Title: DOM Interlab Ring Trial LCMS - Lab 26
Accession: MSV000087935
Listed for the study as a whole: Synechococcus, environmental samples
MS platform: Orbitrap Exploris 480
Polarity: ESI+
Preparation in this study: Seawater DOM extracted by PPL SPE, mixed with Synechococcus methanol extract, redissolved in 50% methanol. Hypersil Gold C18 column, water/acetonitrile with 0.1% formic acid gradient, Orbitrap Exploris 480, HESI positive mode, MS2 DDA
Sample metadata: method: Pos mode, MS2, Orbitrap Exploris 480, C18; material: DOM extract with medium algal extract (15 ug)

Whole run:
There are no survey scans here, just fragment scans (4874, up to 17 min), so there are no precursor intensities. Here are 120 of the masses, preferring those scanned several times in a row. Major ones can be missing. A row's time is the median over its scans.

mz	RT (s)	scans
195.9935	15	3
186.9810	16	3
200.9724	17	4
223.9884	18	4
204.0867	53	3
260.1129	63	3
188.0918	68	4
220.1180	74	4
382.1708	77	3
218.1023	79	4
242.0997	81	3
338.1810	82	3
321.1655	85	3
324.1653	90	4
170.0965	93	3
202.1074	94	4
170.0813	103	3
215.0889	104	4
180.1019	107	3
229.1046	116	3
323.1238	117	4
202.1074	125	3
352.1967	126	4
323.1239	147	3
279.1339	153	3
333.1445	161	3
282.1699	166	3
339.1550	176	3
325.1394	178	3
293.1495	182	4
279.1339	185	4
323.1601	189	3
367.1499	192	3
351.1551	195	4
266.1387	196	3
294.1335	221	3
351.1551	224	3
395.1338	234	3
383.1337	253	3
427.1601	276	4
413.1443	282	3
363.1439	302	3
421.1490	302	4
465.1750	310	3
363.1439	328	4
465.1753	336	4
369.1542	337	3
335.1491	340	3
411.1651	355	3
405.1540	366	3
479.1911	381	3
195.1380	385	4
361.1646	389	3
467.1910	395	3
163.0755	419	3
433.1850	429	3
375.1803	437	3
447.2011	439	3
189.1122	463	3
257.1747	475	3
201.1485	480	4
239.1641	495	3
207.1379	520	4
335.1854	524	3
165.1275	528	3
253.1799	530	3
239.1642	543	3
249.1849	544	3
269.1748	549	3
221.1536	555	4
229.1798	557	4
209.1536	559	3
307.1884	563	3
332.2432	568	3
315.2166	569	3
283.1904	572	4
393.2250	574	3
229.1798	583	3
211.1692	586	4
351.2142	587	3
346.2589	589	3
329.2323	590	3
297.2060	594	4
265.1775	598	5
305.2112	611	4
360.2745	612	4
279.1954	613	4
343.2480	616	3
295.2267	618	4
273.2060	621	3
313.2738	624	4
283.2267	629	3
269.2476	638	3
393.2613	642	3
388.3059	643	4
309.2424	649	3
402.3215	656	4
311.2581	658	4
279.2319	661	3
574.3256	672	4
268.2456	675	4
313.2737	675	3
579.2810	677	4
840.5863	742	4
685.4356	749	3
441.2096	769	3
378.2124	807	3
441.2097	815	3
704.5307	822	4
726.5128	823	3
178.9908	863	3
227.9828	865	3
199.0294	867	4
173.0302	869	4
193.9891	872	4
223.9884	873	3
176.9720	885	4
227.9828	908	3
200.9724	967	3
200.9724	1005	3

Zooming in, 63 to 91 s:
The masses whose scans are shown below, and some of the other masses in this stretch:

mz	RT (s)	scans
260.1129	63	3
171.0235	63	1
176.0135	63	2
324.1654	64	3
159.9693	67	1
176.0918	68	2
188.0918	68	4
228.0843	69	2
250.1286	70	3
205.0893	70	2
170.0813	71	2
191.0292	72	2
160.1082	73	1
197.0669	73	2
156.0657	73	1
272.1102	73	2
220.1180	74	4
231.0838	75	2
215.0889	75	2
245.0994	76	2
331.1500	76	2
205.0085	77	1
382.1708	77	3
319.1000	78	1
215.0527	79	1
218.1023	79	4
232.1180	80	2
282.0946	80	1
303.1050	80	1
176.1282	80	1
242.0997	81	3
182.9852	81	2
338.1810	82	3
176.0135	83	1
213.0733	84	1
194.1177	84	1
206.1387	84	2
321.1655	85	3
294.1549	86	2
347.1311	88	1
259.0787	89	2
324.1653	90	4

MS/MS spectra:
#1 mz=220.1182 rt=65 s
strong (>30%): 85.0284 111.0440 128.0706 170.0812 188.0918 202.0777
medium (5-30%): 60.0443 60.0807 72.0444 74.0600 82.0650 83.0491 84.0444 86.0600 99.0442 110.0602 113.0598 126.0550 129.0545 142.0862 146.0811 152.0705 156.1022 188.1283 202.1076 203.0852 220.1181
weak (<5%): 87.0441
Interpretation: C9H18NO5+; most likely C9H17NO5 as [M+H]+. No structure assigned. (p = 0.96). Likely class: Organooxygen compounds.
Peaks: m/z 60.0443 C2H6NO+; m/z 60.0807 C3H10N+; m/z 72.0444 C3H6NO+; m/z 74.0600 C3H8NO+; m/z 82.0650 C5H8N+; m/z 83.0491 C5H7O+; m/z 84.0444 C4H6NO+; m/z 85.0284 C4H5O2+; m/z 86.0600 C4H8NO+; m/z 99.0442 C5H7O2+; m/z 110.0602 C6H8NO+; m/z 111.0440 C6H7O2+; m/z 113.0598 C6H9O2+; m/z 126.0550 C6H8NO2+; m/z 128.0706 C6H10NO2+ (loss of C3H8O3); m/z 129.0545 C6H9O3+ (loss of C3H9NO2); m/z 142.0862 C7H12NO2+ (loss of C2H6O3); m/z 146.0811 C6H12NO3+ (loss of C3H6O2); m/z 152.0705 C8H10NO2+; m/z 156.1022 C8H14NO2+ (loss of CH2O2 + H2O); m/z 170.0812 C8H12NO3+; m/z 188.0918 C8H14NO4+ (loss of CH4O); m/z 202.1076 C9H16NO4+ (loss of H2O); m/z 220.1181 precursor

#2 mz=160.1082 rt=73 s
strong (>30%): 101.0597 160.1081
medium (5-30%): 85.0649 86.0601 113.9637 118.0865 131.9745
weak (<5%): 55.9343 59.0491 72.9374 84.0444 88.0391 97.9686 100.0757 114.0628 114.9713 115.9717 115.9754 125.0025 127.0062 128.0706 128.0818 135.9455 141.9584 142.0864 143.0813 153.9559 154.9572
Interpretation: C6H14N3O2+; most likely C6H13N3O2 as [M+H]+. No structure assigned. (p = 0.97).
Chance of each structure for C6H13N3O2 [M+H]+: Guanidinobutyric acid methyl ester, COC(=O)CCCNC(=N)N: 0.35; something else: 0.65
Peaks: m/z 59.0491 C3H7O+; m/z 85.0649 C5H9O+ (loss of CH5N3O); m/z 86.0601 C4H8NO+ (loss of C2H6N2O); m/z 88.0391 C3H6NO2+ (loss of C3H8N2); m/z 100.0757 C5H10NO+ (loss of CH4N2O); m/z 101.0597 C5H9O2+ (loss of CH5N3); m/z 118.0865 C5H12NO2+ (loss of CH2N2); m/z 128.0818 C5H10N3O+ (loss of CH4O); m/z 143.0813 C6H11N2O2+ (loss of NH3); m/z 160.1081 precursor

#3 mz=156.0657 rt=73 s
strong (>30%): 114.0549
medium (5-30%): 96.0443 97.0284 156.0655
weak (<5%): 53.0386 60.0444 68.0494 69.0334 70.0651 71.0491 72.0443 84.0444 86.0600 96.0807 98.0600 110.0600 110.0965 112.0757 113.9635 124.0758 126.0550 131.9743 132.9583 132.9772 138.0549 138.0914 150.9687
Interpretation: Ion formula C7H10NO3+; adduct and structure open. (p = 0.99).
Peaks: m/z 60.0444 C2H6NO+ (loss of C5H4O2); m/z 84.0444 C4H6NO+ (loss of C3H4O2); m/z 86.0600 C4H8NO+ (loss of C3H2O2); m/z 96.0443 C5H6NO+ (loss of C2H4O2); m/z 97.0284 C5H5O2+ (loss of C2H5NO); m/z 114.0549 C5H8NO2+ (loss of C2H2O); m/z 126.0550 C6H8NO2+ (loss of CH2O); m/z 156.0655 precursor

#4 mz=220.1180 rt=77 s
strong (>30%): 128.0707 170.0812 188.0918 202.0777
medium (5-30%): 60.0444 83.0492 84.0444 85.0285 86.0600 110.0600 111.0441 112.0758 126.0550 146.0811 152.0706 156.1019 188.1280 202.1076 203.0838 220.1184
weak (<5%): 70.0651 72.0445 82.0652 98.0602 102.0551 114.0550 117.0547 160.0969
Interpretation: C9H18NO5+; most likely C9H17NO5 as [M+H]+. No structure assigned. (p = 0.96).
Peaks: m/z 60.0444 C2H6NO+; m/z 72.0445 C3H6NO+; m/z 83.0492 C5H7O+; m/z 84.0444 C4H6NO+; m/z 85.0285 C4H5O2+; m/z 86.0600 C4H8NO+; m/z 102.0551 C4H8NO2+; m/z 110.0600 C6H8NO+; m/z 111.0441 C6H7O2+; m/z 112.0758 C6H10NO+; m/z 114.0550 C5H8NO2+; m/z 126.0550 C6H8NO2+; m/z 128.0707 C6H10NO2+ (loss of C3H8O3); m/z 146.0811 C6H12NO3+ (loss of C3H6O2); m/z 152.0706 C8H10NO2+; m/z 156.1019 C8H14NO2+ (loss of CH2O2 + H2O); m/z 170.0812 C8H12NO3+; m/z 188.0918 C8H14NO4+ (loss of CH4O); m/z 202.1076 C9H16NO4+ (loss of H2O); m/z 220.1184 precursor

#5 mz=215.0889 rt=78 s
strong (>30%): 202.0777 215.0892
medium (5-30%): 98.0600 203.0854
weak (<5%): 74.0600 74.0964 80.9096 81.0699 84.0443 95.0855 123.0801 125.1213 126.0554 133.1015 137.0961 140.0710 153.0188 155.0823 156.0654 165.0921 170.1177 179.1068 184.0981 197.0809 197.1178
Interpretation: By mass alone: 98.0600 C5H8NO+.

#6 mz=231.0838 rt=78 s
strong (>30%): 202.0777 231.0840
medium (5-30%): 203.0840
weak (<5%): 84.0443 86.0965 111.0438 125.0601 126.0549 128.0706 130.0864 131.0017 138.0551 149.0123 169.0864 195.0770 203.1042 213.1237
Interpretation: Ion formula probably C8H16NaO6+. This spectrum alone may not be enough to confirm it.

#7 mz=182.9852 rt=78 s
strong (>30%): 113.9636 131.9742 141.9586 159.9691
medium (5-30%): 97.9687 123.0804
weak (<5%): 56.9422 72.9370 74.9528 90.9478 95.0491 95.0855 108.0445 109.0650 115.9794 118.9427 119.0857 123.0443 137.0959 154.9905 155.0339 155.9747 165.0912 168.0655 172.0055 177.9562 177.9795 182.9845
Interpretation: Likely inorganic or metal-containing ion. (p = 0.80)

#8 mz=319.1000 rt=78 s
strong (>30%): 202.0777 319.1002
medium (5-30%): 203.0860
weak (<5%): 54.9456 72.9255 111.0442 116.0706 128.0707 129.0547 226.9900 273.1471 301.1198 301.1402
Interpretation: Tentative formulas, best first: C17H19O4S+ 0.64; C20H16ClN2+ 0.10; C15H13F2N4O2+ 0.10. The first would be C17H18O4S as [M+H]+.

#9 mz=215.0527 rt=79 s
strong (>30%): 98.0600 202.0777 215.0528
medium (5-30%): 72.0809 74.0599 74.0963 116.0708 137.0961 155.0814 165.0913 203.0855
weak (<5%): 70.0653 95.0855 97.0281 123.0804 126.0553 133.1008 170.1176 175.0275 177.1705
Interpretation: Ion formula probably C7H12NaO6+. This spectrum alone may not be enough to confirm it.

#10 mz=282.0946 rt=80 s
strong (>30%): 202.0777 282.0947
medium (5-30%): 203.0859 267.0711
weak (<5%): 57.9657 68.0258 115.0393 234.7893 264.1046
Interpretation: Ion formula probably C11H17NNaO6+. Another ion of the same compound would help confirm this.

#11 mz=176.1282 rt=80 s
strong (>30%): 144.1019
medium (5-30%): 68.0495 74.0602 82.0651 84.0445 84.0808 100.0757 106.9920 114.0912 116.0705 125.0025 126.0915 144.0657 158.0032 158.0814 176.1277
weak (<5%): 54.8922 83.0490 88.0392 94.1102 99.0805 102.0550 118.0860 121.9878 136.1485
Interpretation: C8H18NO3+; most likely C8H17NO3 as [M+H]+. No structure assigned. (p = 0.98).
Peaks: m/z 68.0495 C4H6N+; m/z 74.0602 C3H8NO+; m/z 82.0651 C5H8N+; m/z 84.0445 C4H6NO+; m/z 84.0808 C5H10N+ (loss of C3H8O3); m/z 99.0805 C6H11O+ (loss of C2H7NO2); m/z 100.0757 C5H10NO+ (loss of C3H8O2); m/z 114.0912 C6H12NO+ (loss of C2H6O2); m/z 116.0705 C5H10NO2+ (loss of C3H8O); m/z 126.0915 C7H12NO+; m/z 144.1019 C7H14NO2+ (loss of CH4O); m/z 176.1277 precursor

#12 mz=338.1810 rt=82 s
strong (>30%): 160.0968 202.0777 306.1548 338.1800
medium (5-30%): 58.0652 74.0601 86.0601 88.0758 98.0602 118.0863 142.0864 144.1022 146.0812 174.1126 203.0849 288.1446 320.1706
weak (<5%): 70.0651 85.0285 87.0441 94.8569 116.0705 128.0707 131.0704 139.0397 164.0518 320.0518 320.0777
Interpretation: C14H28NO8+; most likely C14H27NO8 as [M+H]+. No structure assigned. (p = 0.79).
Peaks: m/z 58.0652 C3H8N+; m/z 74.0601 C3H8NO+; m/z 86.0601 C4H8NO+; m/z 87.0441 C4H7O2+; m/z 88.0758 C4H10NO+; m/z 98.0602 C5H8NO+; m/z 116.0705 C5H10NO2+; m/z 118.0863 C5H12NO2+; m/z 128.0707 C6H10NO2+; m/z 142.0864 C7H12NO2+; m/z 144.1022 C7H14NO2+; m/z 146.0812 C6H12NO3+; m/z 160.0968 C7H14NO3+; m/z 174.1126 C8H16NO3+; m/z 288.1446 C13H22NO6+; m/z 306.1548 C13H24NO7+ (loss of CH4O); m/z 320.1706 C14H26NO7+ (loss of H2O); m/z 338.1800 precursor

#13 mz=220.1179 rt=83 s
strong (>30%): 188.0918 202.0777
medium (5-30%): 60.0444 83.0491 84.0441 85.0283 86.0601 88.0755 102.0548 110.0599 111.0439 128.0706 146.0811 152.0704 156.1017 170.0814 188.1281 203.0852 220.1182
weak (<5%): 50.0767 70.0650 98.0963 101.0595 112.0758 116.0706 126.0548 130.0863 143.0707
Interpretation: Ion formula C9H18NO5+; adduct and structure open. Another ion of the same compound would help confirm this. (p = 0.97).
Peaks: m/z 60.0444 C2H6NO+; m/z 83.0491 C5H7O+; m/z 84.0441 C4H6NO+; m/z 85.0283 C4H5O2+; m/z 86.0601 C4H8NO+; m/z 88.0755 C4H10NO+; m/z 98.0963 C6H12N+; m/z 102.0548 C4H8NO2+; m/z 110.0599 C6H8NO+; m/z 111.0439 C6H7O2+; m/z 126.0548 C6H8NO2+; m/z 128.0706 C6H10NO2+ (loss of C3H8O3); m/z 146.0811 C6H12NO3+ (loss of C3H6O2); m/z 152.0704 C8H10NO2+; m/z 156.1017 C8H14NO2+ (loss of CH2O2 + H2O); m/z 170.0814 C8H12NO3+; m/z 188.0918 C8H14NO4+ (loss of CH4O); m/z 220.1182 precursor

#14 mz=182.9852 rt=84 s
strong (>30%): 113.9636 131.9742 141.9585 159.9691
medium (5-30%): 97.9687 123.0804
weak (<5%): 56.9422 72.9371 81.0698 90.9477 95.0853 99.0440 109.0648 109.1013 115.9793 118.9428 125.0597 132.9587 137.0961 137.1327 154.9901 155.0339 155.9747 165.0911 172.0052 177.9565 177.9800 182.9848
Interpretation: Likely inorganic or metal-containing ion. (p = 0.80)

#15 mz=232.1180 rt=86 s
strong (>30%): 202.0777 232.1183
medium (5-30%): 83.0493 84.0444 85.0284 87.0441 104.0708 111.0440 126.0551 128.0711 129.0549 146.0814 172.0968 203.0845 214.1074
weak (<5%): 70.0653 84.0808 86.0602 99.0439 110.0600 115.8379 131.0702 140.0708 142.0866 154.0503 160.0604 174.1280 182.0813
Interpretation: Ion formula probably C10H18NO5+.

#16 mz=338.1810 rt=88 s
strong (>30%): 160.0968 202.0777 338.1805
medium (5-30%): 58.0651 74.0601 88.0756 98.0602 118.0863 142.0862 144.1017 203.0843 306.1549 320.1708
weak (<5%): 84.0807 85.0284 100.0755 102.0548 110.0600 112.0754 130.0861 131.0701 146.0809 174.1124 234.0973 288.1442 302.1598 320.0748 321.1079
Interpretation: C14H28NO8+; most likely C14H27NO8 as [M+H]+. No structure assigned. (p = 0.94).
Peaks: m/z 58.0651 C3H8N+; m/z 74.0601 C3H8NO+; m/z 84.0807 C5H10N+; m/z 85.0284 C4H5O2+; m/z 88.0756 C4H10NO+; m/z 98.0602 C5H8NO+; m/z 100.0755 C5H10NO+; m/z 102.0548 C4H8NO2+; m/z 110.0600 C6H8NO+; m/z 112.0754 C6H10NO+; m/z 118.0863 C5H12NO2+; m/z 130.0861 C6H12NO2+; m/z 131.0701 C6H11O3+; m/z 142.0862 C7H12NO2+; m/z 144.1017 C7H14NO2+; m/z 146.0809 C6H12NO3+; m/z 160.0968 C7H14NO3+; m/z 174.1124 C8H16NO3+; m/z 234.0973 C9H16NO6+; m/z 288.1442 C13H22NO6+; m/z 302.1598 C14H24NO6+ (loss of 2 H2O); m/z 306.1549 C13H24NO7+ (loss of CH4O); m/z 320.1708 C14H26NO7+ (loss of H2O); m/z 338.1805 precursor

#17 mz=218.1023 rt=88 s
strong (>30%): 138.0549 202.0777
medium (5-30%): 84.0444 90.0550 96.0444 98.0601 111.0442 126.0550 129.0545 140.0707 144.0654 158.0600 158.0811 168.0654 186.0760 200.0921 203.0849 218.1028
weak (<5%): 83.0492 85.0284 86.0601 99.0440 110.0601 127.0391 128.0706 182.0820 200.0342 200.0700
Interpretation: Ion formula C9H16NO5+; adduct and structure open.

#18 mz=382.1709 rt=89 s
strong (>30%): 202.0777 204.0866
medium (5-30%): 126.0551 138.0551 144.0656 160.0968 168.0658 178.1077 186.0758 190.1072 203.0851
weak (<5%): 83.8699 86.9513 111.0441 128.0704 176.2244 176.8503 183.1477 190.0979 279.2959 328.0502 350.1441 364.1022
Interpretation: Ion formula probably C15H28NO10+. (p = 0.61).
Chance of each structure for C15H27NO10 [M+H]+: alpha-Fucp-(1->3)-GlcpNAcOMe, COC1OC(CO)C(O)C(OC2OC(C)C(O)C(O)C2O)C1NC(C)=O: 0.26; COC1OC(CO)C(OC2OC(C)C(O)C(O)C2O)C(O)C1NC(C)=O: 0.06; COC1OC(COC2OC(C)C(O)C(O)C2O)C(O)C(O)C1NC(C)=O: 0.04; something else: 0.64
Peaks: m/z 111.0441 C6H7O2+; m/z 126.0551 C6H8NO2+; m/z 138.0551 C7H8NO2+; m/z 144.0656 C6H10NO3+; m/z 160.0968 C7H14NO3+; m/z 168.0658 C8H10NO3+; m/z 178.1077 C7H16NO4+; m/z 186.0758 C8H12NO4+; m/z 190.1072 C8H16NO4+; m/z 204.0866 C8H14NO5+; m/z 350.1441 C14H24NO9+ (loss of CH4O)

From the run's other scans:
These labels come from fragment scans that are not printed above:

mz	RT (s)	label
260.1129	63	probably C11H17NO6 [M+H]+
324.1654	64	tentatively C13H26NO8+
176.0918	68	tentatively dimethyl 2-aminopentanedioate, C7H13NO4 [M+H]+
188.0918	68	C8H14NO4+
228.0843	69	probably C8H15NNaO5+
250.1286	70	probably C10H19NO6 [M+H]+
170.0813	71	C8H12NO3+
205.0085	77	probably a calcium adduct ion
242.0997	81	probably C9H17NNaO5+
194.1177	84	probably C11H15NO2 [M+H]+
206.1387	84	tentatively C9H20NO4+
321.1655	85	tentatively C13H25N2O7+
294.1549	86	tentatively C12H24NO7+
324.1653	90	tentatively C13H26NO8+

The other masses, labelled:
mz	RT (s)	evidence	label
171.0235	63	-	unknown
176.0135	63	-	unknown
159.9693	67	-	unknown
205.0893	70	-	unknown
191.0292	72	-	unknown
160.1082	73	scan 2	probably C6H13N3O2 [M+H]+
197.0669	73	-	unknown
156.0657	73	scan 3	C7H10NO3+
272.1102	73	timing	probably [M+Na]+ of the molecule that gives 250.1286 (C10H19NO6)
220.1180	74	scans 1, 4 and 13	probably C9H17NO5 [M+H]+
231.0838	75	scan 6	tentatively C8H16NaO6+
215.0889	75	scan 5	unknown
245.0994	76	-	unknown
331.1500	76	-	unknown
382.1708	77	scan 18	tentatively C15H28NO10+
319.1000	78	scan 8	unknown
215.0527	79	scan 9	tentatively C7H12NaO6+
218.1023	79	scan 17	probably C9H16NO5+
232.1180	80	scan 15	tentatively C10H18NO5+
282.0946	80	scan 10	tentatively C11H17NNaO6+
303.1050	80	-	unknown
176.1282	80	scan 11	probably C8H17NO3 [M+H]+
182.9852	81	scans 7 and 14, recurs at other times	probably an inorganic or metal-containing ion (perhaps background, or a peak's tail)
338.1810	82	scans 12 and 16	probably C14H27NO8 [M+H]+
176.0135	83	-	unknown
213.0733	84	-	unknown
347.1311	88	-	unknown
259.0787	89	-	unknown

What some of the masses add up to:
- At 70 s, 2 masses probably come from one molecule, C10H19NO6: 250.1286 [M+H]+ and 272.1102 [M+Na]+.